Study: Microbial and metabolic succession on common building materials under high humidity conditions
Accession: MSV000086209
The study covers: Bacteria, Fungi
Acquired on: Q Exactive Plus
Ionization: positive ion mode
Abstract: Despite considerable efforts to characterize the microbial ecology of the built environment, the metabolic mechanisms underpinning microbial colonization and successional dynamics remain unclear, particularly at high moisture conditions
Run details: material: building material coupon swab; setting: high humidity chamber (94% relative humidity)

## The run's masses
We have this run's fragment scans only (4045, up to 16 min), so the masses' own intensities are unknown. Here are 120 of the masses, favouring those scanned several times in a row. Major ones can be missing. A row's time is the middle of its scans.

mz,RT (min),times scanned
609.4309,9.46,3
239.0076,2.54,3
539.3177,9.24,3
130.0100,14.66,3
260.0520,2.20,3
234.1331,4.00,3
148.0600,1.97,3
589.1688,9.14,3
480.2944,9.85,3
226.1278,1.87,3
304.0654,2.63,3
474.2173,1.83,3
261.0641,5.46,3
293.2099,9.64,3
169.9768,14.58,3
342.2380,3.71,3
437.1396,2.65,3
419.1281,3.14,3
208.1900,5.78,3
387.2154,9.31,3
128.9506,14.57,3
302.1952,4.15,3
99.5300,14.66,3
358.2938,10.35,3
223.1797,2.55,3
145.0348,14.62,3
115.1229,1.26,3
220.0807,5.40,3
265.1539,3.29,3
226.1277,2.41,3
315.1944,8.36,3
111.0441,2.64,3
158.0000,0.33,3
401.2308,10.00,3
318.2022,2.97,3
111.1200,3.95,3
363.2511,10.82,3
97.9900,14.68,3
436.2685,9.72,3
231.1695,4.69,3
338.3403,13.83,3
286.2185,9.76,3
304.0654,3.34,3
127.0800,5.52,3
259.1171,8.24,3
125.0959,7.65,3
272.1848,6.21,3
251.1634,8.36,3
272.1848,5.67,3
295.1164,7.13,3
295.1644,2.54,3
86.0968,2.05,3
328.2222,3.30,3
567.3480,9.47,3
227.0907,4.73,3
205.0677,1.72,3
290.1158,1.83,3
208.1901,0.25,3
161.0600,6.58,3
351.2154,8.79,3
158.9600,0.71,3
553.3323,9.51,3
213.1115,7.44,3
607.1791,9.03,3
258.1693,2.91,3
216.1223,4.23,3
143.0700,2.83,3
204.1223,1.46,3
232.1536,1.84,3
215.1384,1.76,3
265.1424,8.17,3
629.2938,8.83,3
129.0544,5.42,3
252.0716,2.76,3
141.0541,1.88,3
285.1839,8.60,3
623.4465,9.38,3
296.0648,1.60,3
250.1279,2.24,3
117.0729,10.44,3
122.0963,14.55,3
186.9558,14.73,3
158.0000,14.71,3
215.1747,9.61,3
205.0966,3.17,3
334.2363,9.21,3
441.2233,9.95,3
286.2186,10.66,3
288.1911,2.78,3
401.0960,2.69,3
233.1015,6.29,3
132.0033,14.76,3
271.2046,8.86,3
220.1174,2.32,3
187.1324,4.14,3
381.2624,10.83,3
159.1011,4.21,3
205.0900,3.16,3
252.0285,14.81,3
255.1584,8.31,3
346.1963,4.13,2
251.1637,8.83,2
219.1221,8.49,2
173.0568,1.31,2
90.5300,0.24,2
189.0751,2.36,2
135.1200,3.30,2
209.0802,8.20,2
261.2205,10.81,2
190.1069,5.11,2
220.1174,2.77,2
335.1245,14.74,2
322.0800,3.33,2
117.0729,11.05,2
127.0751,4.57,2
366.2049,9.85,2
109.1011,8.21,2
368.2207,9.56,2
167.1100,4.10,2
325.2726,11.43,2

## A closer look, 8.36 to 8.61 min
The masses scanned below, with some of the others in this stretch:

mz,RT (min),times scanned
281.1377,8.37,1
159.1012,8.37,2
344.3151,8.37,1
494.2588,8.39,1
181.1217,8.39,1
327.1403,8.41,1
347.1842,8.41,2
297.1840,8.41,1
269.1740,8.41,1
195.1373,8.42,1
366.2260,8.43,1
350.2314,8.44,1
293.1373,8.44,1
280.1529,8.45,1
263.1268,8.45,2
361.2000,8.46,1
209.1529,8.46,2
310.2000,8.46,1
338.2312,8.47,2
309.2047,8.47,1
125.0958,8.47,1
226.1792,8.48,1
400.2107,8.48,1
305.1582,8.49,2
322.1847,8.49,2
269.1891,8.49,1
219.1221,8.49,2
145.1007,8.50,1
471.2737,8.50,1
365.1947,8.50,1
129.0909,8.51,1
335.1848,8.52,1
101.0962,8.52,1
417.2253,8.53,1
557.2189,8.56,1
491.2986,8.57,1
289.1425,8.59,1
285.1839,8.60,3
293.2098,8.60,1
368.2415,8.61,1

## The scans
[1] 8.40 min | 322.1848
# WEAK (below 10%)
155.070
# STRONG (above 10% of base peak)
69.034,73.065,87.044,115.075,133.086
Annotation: Ion C14H28NO7+, likely [M+NH4]+ of C14H24O7; structure open. Confidence 0.96.
Structure candidates for C14H24O7 [M+NH4]+, most likely first: CCOC(=O)CC(C)OC(=O)CC(C)OC(=O)CC(C)O 39%; not listed 61%
Fragment ions: 155.070: C8H11O3+; 133.086: C6H13O3+; 115.075: C6H11O2+; 87.044: C4H7O2+; 73.065: C4H9O+; 69.034: C4H5O+

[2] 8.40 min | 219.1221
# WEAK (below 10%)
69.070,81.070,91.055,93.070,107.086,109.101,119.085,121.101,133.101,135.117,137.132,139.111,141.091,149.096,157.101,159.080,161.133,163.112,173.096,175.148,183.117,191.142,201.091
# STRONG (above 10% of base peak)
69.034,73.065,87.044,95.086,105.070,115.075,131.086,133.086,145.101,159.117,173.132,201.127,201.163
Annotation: Ion C10H19O5+, likely [M+H]+ of C10H18O5; structure open. Confidence 0.97.
Structure candidates for C10H18O5 [M+H]+, most likely first: 3-(3-hydroxyhexanoyloxy)butanoic acid, CCCC(O)CC(=O)OC(C)CC(=O)O 15%; 3-(3-hydroxybutanoyloxy)hexanoic acid, CCCC(CC(=O)O)OC(=O)CC(C)O 3%; not listed 82%
Fragment ions: 141.091: C8H13O2+ loss of C2H6O3; 139.111: C9H15O+ loss of CH4O4; 133.086: C6H13O3+ loss of C4H6O2; 121.101: C9H13+; 119.085: C9H11+; 115.075: C6H11O2+; 109.101: C8H13+; 107.086: C8H11+; 105.070: C8H9+; 95.086: C7H11+; 93.070: C7H9+; 91.055: C7H7+; 87.044: C4H7O2+; 81.070: C6H9+; 73.065: C4H9O+; 69.070: C5H9+; 69.034: C4H5O+

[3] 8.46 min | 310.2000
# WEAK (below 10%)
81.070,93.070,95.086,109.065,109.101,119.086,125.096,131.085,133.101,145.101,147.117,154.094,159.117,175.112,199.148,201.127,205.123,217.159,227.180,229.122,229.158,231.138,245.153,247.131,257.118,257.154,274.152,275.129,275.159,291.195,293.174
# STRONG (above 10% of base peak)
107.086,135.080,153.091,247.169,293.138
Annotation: Ion C17H28NO4+, likely [M+NH4]+ of C17H24O4; structure open. Confidence 0.92.
Fragment ions: 293.174: C17H25O4+ loss of NH3; 257.154: C17H21O2+ loss of 2 H2O + NH3; 247.169: C16H23O2+ loss of CH5NO2; 245.153: C16H21O2+; 231.138: C15H19O2+; 229.158: C16H21O+; 229.122: C15H17O2+; 201.127: C14H17O+; 175.112: C12H15O+; 153.091: C9H13O2+; 145.101: C11H13+; 135.080: C9H11O+; 133.101: C10H13+; 131.085: C10H11+; 125.096: C8H13O+; 109.101: C8H13+; 107.086: C8H11+; 95.086: C7H11+; 93.070: C7H9+; 81.070: C6H9+

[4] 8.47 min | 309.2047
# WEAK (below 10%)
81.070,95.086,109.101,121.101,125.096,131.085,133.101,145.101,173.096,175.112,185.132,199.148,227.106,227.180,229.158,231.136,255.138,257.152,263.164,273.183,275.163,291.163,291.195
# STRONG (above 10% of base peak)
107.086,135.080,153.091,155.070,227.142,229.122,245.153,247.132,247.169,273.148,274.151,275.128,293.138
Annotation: Ion formula C18H29O4+; adduct and structure open. Confidence 0.93.
Fragment ions: 291.195: C18H27O3+ loss of H2O; 263.164: C16H23O3+ loss of C2H6O; 247.169: C16H23O2+ loss of C2H6O2; 247.132: C15H19O3+; 245.153: C16H21O2+; 229.158: C16H21O+; 229.122: C15H17O2+; 227.180: C17H23+; 227.142: C16H19O+; 199.148: C15H19+; 175.112: C12H15O+; 155.070: C8H11O3+; 153.091: C9H13O2+; 145.101: C11H13+; 135.080: C9H11O+; 133.101: C10H13+; 131.085: C10H11+; 125.096: C8H13O+; 121.101: C9H13+; 109.101: C8H13+; 107.086: C8H11+; 95.086: C7H11+; 81.070: C6H9+

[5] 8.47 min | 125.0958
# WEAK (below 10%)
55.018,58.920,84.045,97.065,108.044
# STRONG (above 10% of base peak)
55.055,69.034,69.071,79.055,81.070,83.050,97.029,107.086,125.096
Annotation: Ion formula C8H13O+; adduct and structure open. Confidence 0.97.
Fragment ions: 125.096: precursor; 107.086: C8H11+ loss of H2O; 97.065: C6H9O+ loss of C2H4; 83.050: C5H7O+ loss of C3H6; 81.070: C6H9+ loss of C2H4O; 79.055: C6H7+ loss of C2H6O; 69.071: C5H9+ loss of C3H4O; 69.034: C4H5O+ loss of C4H8; 55.055: C4H7+ loss of C4H6O; 55.018: C3H3O+ loss of C5H10

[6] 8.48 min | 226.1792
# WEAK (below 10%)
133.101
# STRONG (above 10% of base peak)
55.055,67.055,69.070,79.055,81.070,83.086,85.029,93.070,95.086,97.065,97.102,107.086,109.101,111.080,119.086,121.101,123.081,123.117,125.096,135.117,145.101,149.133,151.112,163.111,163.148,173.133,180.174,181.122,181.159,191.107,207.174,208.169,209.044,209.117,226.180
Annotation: Ion formula C13H24NO2+; adduct and structure open. Confidence 0.92.
Fragment ions: 226.180: precursor; 208.169: C13H22NO+ loss of H2O; 181.159: C12H21O+ loss of CH3NO; 181.122: C11H17O2+ loss of C2H7N; 180.174: C12H22N+ loss of CH2O2; 173.133: C13H17+ loss of 2 H2O + NH3; 163.148: C12H19+ loss of CH5NO2; 163.111: C11H15O+; 151.112: C10H15O+ loss of C3H9NO; 149.133: C11H17+ loss of C2H7NO2; 145.101: C11H13+; 135.117: C10H15+ loss of C3H9NO2; 133.101: C10H13+; 125.096: C8H13O+; 123.117: C9H15+; 123.081: C8H11O+; 121.101: C9H13+; 119.086: C9H11+; 111.080: C7H11O+; 109.101: C8H13+; 107.086: C8H11+; 97.102: C7H13+; 97.065: C6H9O+; 95.086: C7H11+; 93.070: C7H9+; 85.029: C4H5O2+; 83.086: C6H11+; 81.070: C6H9+; 79.055: C6H7+; 69.070: C5H9+; 67.055: C5H7+; 55.055: C4H7+

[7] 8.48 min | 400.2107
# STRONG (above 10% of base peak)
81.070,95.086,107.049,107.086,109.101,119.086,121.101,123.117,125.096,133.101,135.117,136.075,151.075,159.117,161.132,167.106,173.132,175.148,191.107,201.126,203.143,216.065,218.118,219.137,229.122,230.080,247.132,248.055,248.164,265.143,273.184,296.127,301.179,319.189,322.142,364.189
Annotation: Ion formula probably C23H30NO5+. Confidence 0.69.
Fragment ions: 319.189: C19H27O4+ loss of C4H3NO; 301.179: C19H25O3+ loss of C4H5NO2; 296.127: C18H18NO3+; 273.184: C18H25O2+; 265.143: C15H21O4+; 248.164: C15H22NO2+; 248.055: C12H10NO5+; 247.132: C15H19O3+; 230.080: C13H12NO3+; 229.122: C15H17O2+; 219.137: C14H19O2+; 218.118: C13H16NO2+; 216.065: C12H10NO3+; 203.143: C14H19O+; 191.107: C12H15O2+; 175.148: C13H19+; 173.132: C13H17+; 167.106: C10H15O2+; 161.132: C12H17+; 159.117: C12H15+; 151.075: C9H11O2+; 136.075: C8H10NO+; 135.117: C10H15+; 133.101: C10H13+; 125.096: C8H13O+; 123.117: C9H15+; 121.101: C9H13+; 119.086: C9H11+; 109.101: C8H13+; 107.086: C8H11+; 107.049: C7H7O+; 95.086: C7H11+; 81.070: C6H9+

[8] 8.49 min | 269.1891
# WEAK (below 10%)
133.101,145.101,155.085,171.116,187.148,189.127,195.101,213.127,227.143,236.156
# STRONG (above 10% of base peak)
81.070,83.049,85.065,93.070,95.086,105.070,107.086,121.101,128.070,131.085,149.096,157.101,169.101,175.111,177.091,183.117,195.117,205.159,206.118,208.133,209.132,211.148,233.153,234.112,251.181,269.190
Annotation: Ion formula C19H25O+; adduct and structure open. Possibly formed in the source. Confidence 1.00.
Fragment ions: 269.190: precursor; 251.181: C19H23+ loss of H2O; 236.156: C18H20+•; 227.143: C16H19O+ loss of C3H6; 213.127: C15H17O+ loss of C4H8; 211.148: C16H19+ loss of C3H6O; 209.132: C16H17+ loss of C3H8O; 205.159: C14H21O+ loss of C5H4; 195.117: C15H15+ loss of C4H10O; 189.127: C13H17O+ loss of C6H8; 187.148: C14H19+ loss of C5H6O; 183.117: C14H15+ loss of C5H10O; 175.111: C12H15O+ loss of C7H10; 171.116: C13H15+ loss of C6H10O; 169.101: C13H13+; 157.101: C12H13+; 155.085: C12H11+; 149.096: C10H13O+; 145.101: C11H13+; 133.101: C10H13+; 131.085: C10H11+; 121.101: C9H13+; 107.086: C8H11+; 105.070: C8H9+; 95.086: C7H11+; 93.070: C7H9+; 85.065: C5H9O+; 83.049: C5H7O+; 81.070: C6H9+

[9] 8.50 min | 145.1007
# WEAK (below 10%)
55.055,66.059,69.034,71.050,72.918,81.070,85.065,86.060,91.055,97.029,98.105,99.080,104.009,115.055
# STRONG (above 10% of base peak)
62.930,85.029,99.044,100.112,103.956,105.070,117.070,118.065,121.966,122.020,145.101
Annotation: Ion formula probably C11H13+. Possibly formed in the source. Much of the strong signal is not assigned to this ion.

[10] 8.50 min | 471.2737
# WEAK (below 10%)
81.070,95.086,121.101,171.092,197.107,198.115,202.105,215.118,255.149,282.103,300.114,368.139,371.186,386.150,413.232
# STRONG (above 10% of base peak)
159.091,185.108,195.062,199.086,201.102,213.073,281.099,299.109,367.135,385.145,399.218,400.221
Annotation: Ion formula probably C29H35N4O2+.

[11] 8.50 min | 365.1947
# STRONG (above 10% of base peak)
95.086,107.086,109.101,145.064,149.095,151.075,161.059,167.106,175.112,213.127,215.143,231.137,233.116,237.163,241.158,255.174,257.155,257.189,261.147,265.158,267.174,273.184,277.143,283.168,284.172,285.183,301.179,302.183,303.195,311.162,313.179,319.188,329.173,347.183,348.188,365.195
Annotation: Ion C20H29O6+, likely [M+H]+ of C20H28O6; structure open. Confidence 0.90.
Fragment ions: 365.195: precursor; 303.195: C19H27O3+ loss of CH2O3; 301.179: C19H25O3+ loss of CH2O2 + H2O; 283.168: C19H23O2+; 277.143: C16H21O4+ loss of C4H8O2; 273.184: C18H25O2+ loss of C2H4O4; 267.174: C19H23O+; 265.158: C19H21O+; 257.189: C18H25O+; 255.174: C18H23O+; 215.143: C15H19O+; 213.127: C15H17O+; 175.112: C12H15O+; 167.106: C10H15O2+; 161.059: C10H9O2+; 151.075: C9H11O2+; 149.095: C10H13O+; 145.064: C10H9O+; 109.101: C8H13+; 107.086: C8H11+; 95.086: C7H11+

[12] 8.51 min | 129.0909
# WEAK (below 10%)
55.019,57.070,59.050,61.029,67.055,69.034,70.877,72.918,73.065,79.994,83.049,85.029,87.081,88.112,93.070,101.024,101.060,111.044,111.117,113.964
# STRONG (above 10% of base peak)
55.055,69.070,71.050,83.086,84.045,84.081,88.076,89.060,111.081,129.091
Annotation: Mass differences fit H2O to 111.081, CH2O2 to 83.086, C2H4O2 to 69.070. Low-mass fragments fit 111.081 C7H11O+, 101.060 C5H9O2+, 89.060 C4H9O2+, 88.076 C4H10NO+, 84.081 C5H10N+, 84.045 C4H6NO+, 83.086 C6H11+, 83.049 C5H7O+, 73.065 C4H9O+, 71.050 C4H7O+, 69.070 C5H9+, 69.034 C4H5O+, 59.050 C3H7O+, 55.055 C4H7+, 55.019 C3H3O+. Possible markers: 89.060 (polyethylene glycol unit), 84.081 (lysine or pipecolate immonium), 84.045 (glutamate or glutamine fragment).

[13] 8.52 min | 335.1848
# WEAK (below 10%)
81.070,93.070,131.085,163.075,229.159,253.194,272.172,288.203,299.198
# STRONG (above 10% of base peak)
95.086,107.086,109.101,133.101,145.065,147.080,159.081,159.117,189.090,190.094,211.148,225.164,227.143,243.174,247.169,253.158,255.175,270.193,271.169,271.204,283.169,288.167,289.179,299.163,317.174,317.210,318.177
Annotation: Ion formula C19H27O5+; adduct and structure open. Confidence 1.00.
Fragment ions: 317.174: C19H25O4+ loss of H2O; 299.163: C19H23O3+ loss of 2 H2O; 289.179: C18H25O3+ loss of CH2O2; 271.169: C18H23O2+ loss of CH2O2 + H2O; 255.175: C18H23O+ loss of CH4O4; 253.158: C18H21O+; 247.169: C16H23O2+ loss of C3H4O3; 243.174: C17H23O+ loss of C2H4O4; 229.159: C16H21O+; 227.143: C16H19O+; 225.164: C17H21+; 211.148: C16H19+; 189.090: C12H13O2+; 163.075: C10H11O2+; 159.117: C12H15+; 159.081: C11H11O+; 147.080: C10H11O+; 145.065: C10H9O+; 133.101: C10H13+; 131.085: C10H11+; 109.101: C8H13+; 107.086: C8H11+; 95.086: C7H11+; 93.070: C7H9+; 81.070: C6H9+

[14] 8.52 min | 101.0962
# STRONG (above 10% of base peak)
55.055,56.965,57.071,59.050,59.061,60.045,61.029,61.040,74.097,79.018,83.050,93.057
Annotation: Ion formula probably C6H13O+. This scan alone may not settle the call.

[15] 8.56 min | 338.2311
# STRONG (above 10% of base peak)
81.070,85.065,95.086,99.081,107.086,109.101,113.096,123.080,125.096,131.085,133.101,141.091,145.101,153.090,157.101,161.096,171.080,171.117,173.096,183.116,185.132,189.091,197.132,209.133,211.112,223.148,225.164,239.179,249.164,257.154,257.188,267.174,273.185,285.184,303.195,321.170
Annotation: Ion C19H32NO4+, likely [M+NH4]+ of C19H28O4; structure open. Confidence 0.76.
Fragment ions: 303.195: C19H27O3+ loss of H2O + NH3; 285.184: C19H25O2+ loss of 2 H2O + NH3; 273.185: C18H25O2+; 267.174: C19H23O+; 257.154: C17H21O2+; 249.164: C19H21+; 239.179: C18H23+; 225.164: C17H21+; 223.148: C17H19+; 209.133: C16H17+; 183.116: C14H15+; 173.096: C12H13O+; 171.117: C13H15+; 171.080: C12H11O+; 161.096: C11H13O+; 157.101: C12H13+; 153.090: C9H13O2+; 145.101: C11H13+; 141.091: C8H13O2+; 133.101: C10H13+; 131.085: C10H11+; 125.096: C8H13O+; 123.080: C8H11O+; 113.096: C7H13O+; 109.101: C8H13+; 107.086: C8H11+; 99.081: C6H11O+; 95.086: C7H11+; 85.065: C5H9O+; 81.070: C6H9+

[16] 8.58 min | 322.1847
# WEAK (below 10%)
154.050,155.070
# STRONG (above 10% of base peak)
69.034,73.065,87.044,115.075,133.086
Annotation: Ion C14H28NO7+, likely [M+NH4]+ of C14H24O7; structure open. Confidence 0.96.
Structure candidates for C14H24O7 [M+NH4]+, most likely first: CCOC(=O)CC(C)OC(=O)CC(C)OC(=O)CC(C)O 39%; not listed 61%
Fragment ions: 155.070: C8H11O3+; 154.050: C7H8NO3+; 133.086: C6H13O3+; 115.075: C6H11O2+; 87.044: C4H7O2+; 73.065: C4H9O+; 69.034: C4H5O+

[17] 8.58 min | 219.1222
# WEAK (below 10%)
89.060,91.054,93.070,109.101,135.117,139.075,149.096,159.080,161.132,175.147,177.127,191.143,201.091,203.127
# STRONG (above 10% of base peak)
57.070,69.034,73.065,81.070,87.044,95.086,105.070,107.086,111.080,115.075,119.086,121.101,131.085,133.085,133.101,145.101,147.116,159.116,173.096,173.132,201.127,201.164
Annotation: Ion C10H19O5+, likely [M+H]+ of C10H18O5; structure open. Confidence 0.97.
Structure candidates for C10H18O5 [M+H]+, most likely first: 3-(3-hydroxyhexanoyloxy)butanoic acid, CCCC(O)CC(=O)OC(C)CC(=O)O 15%; 3-(3-hydroxybutanoyloxy)hexanoic acid, CCCC(CC(=O)O)OC(=O)CC(C)O 3%; not listed 82%
Fragment ions: 139.075: C8H11O2+; 133.085: C6H13O3+ loss of C4H6O2; 121.101: C9H13+; 119.086: C9H11+; 115.075: C6H11O2+; 111.080: C7H11O+; 109.101: C8H13+; 107.086: C8H11+; 105.070: C8H9+; 95.086: C7H11+; 93.070: C7H9+; 91.054: C7H7+; 89.060: C4H9O2+; 87.044: C4H7O2+; 81.070: C6H9+; 73.065: C4H9O+; 69.034: C4H5O+; 57.070: C4H9+

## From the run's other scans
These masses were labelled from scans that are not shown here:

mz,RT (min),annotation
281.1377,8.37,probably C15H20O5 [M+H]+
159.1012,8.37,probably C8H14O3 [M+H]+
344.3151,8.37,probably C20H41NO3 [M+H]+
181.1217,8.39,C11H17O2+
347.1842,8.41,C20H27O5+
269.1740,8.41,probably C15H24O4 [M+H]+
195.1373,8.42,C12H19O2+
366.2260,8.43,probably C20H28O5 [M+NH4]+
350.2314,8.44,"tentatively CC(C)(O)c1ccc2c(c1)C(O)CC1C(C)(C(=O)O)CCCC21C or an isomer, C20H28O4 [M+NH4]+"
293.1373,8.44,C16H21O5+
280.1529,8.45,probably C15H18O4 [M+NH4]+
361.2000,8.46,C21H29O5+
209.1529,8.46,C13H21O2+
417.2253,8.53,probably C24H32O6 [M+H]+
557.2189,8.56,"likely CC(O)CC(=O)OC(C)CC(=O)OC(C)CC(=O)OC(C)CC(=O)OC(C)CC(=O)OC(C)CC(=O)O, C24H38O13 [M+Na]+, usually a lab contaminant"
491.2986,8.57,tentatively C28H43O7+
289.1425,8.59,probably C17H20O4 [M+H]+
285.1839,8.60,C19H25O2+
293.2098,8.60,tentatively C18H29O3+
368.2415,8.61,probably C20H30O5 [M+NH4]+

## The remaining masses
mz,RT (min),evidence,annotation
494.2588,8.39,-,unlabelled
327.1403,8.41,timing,probably [M+Na]+ of the molecule that gives 322.1847 (C14H24O7)
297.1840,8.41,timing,probably [M+H-2H2O]+ of the molecule that gives 350.2314 (C20H28O4)
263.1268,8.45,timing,probably [M+H]+ of the molecule that gives 280.1529 (C15H18O4)
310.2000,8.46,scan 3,probably C17H24O4 [M+NH4]+
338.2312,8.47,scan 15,probably C19H28O4 [M+NH4]+
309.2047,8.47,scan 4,C18H29O4+
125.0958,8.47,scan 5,C8H13O+
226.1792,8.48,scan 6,C13H24NO2+
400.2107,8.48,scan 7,tentatively C23H30NO5+
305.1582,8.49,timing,probably [M+H]+ of the molecule that gives 322.1847 (C14H24O7)
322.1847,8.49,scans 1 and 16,probably C14H24O7 [M+NH4]+
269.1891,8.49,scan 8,C19H25O+
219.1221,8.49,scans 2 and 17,probably C10H18O5 [M+H]+
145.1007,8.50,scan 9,tentatively C11H13+ (the spectrum may be mixed)
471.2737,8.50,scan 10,tentatively C29H35N4O2+
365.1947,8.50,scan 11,probably C20H28O6 [M+H]+
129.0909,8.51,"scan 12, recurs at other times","unlabelled (perhaps background, or a peak's tail)"
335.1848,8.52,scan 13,C19H27O5+
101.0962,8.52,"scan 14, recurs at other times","tentatively C6H13O+ (perhaps background, or a peak's tail)"

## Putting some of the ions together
- At 8.44 min, 2 masses probably come from one molecule, tentatively CC(C)(O)c1ccc2c(c1)C(O)CC1C(C)(C(=O)O)CCCC21C or an isomer (C20H28O4): 350.2314 [M+NH4]+ and 297.1840 [M+H-2H2O]+.
- At 8.45 min, 2 masses probably come from one molecule, C15H18O4: 280.1529 [M+NH4]+ and 263.1268 [M+H]+.
- At 8.49 min, 3 masses probably come from one molecule, C14H24O7: 322.1847 [M+NH4]+, 305.1582 [M+H]+ and 327.1403 [M+Na]+.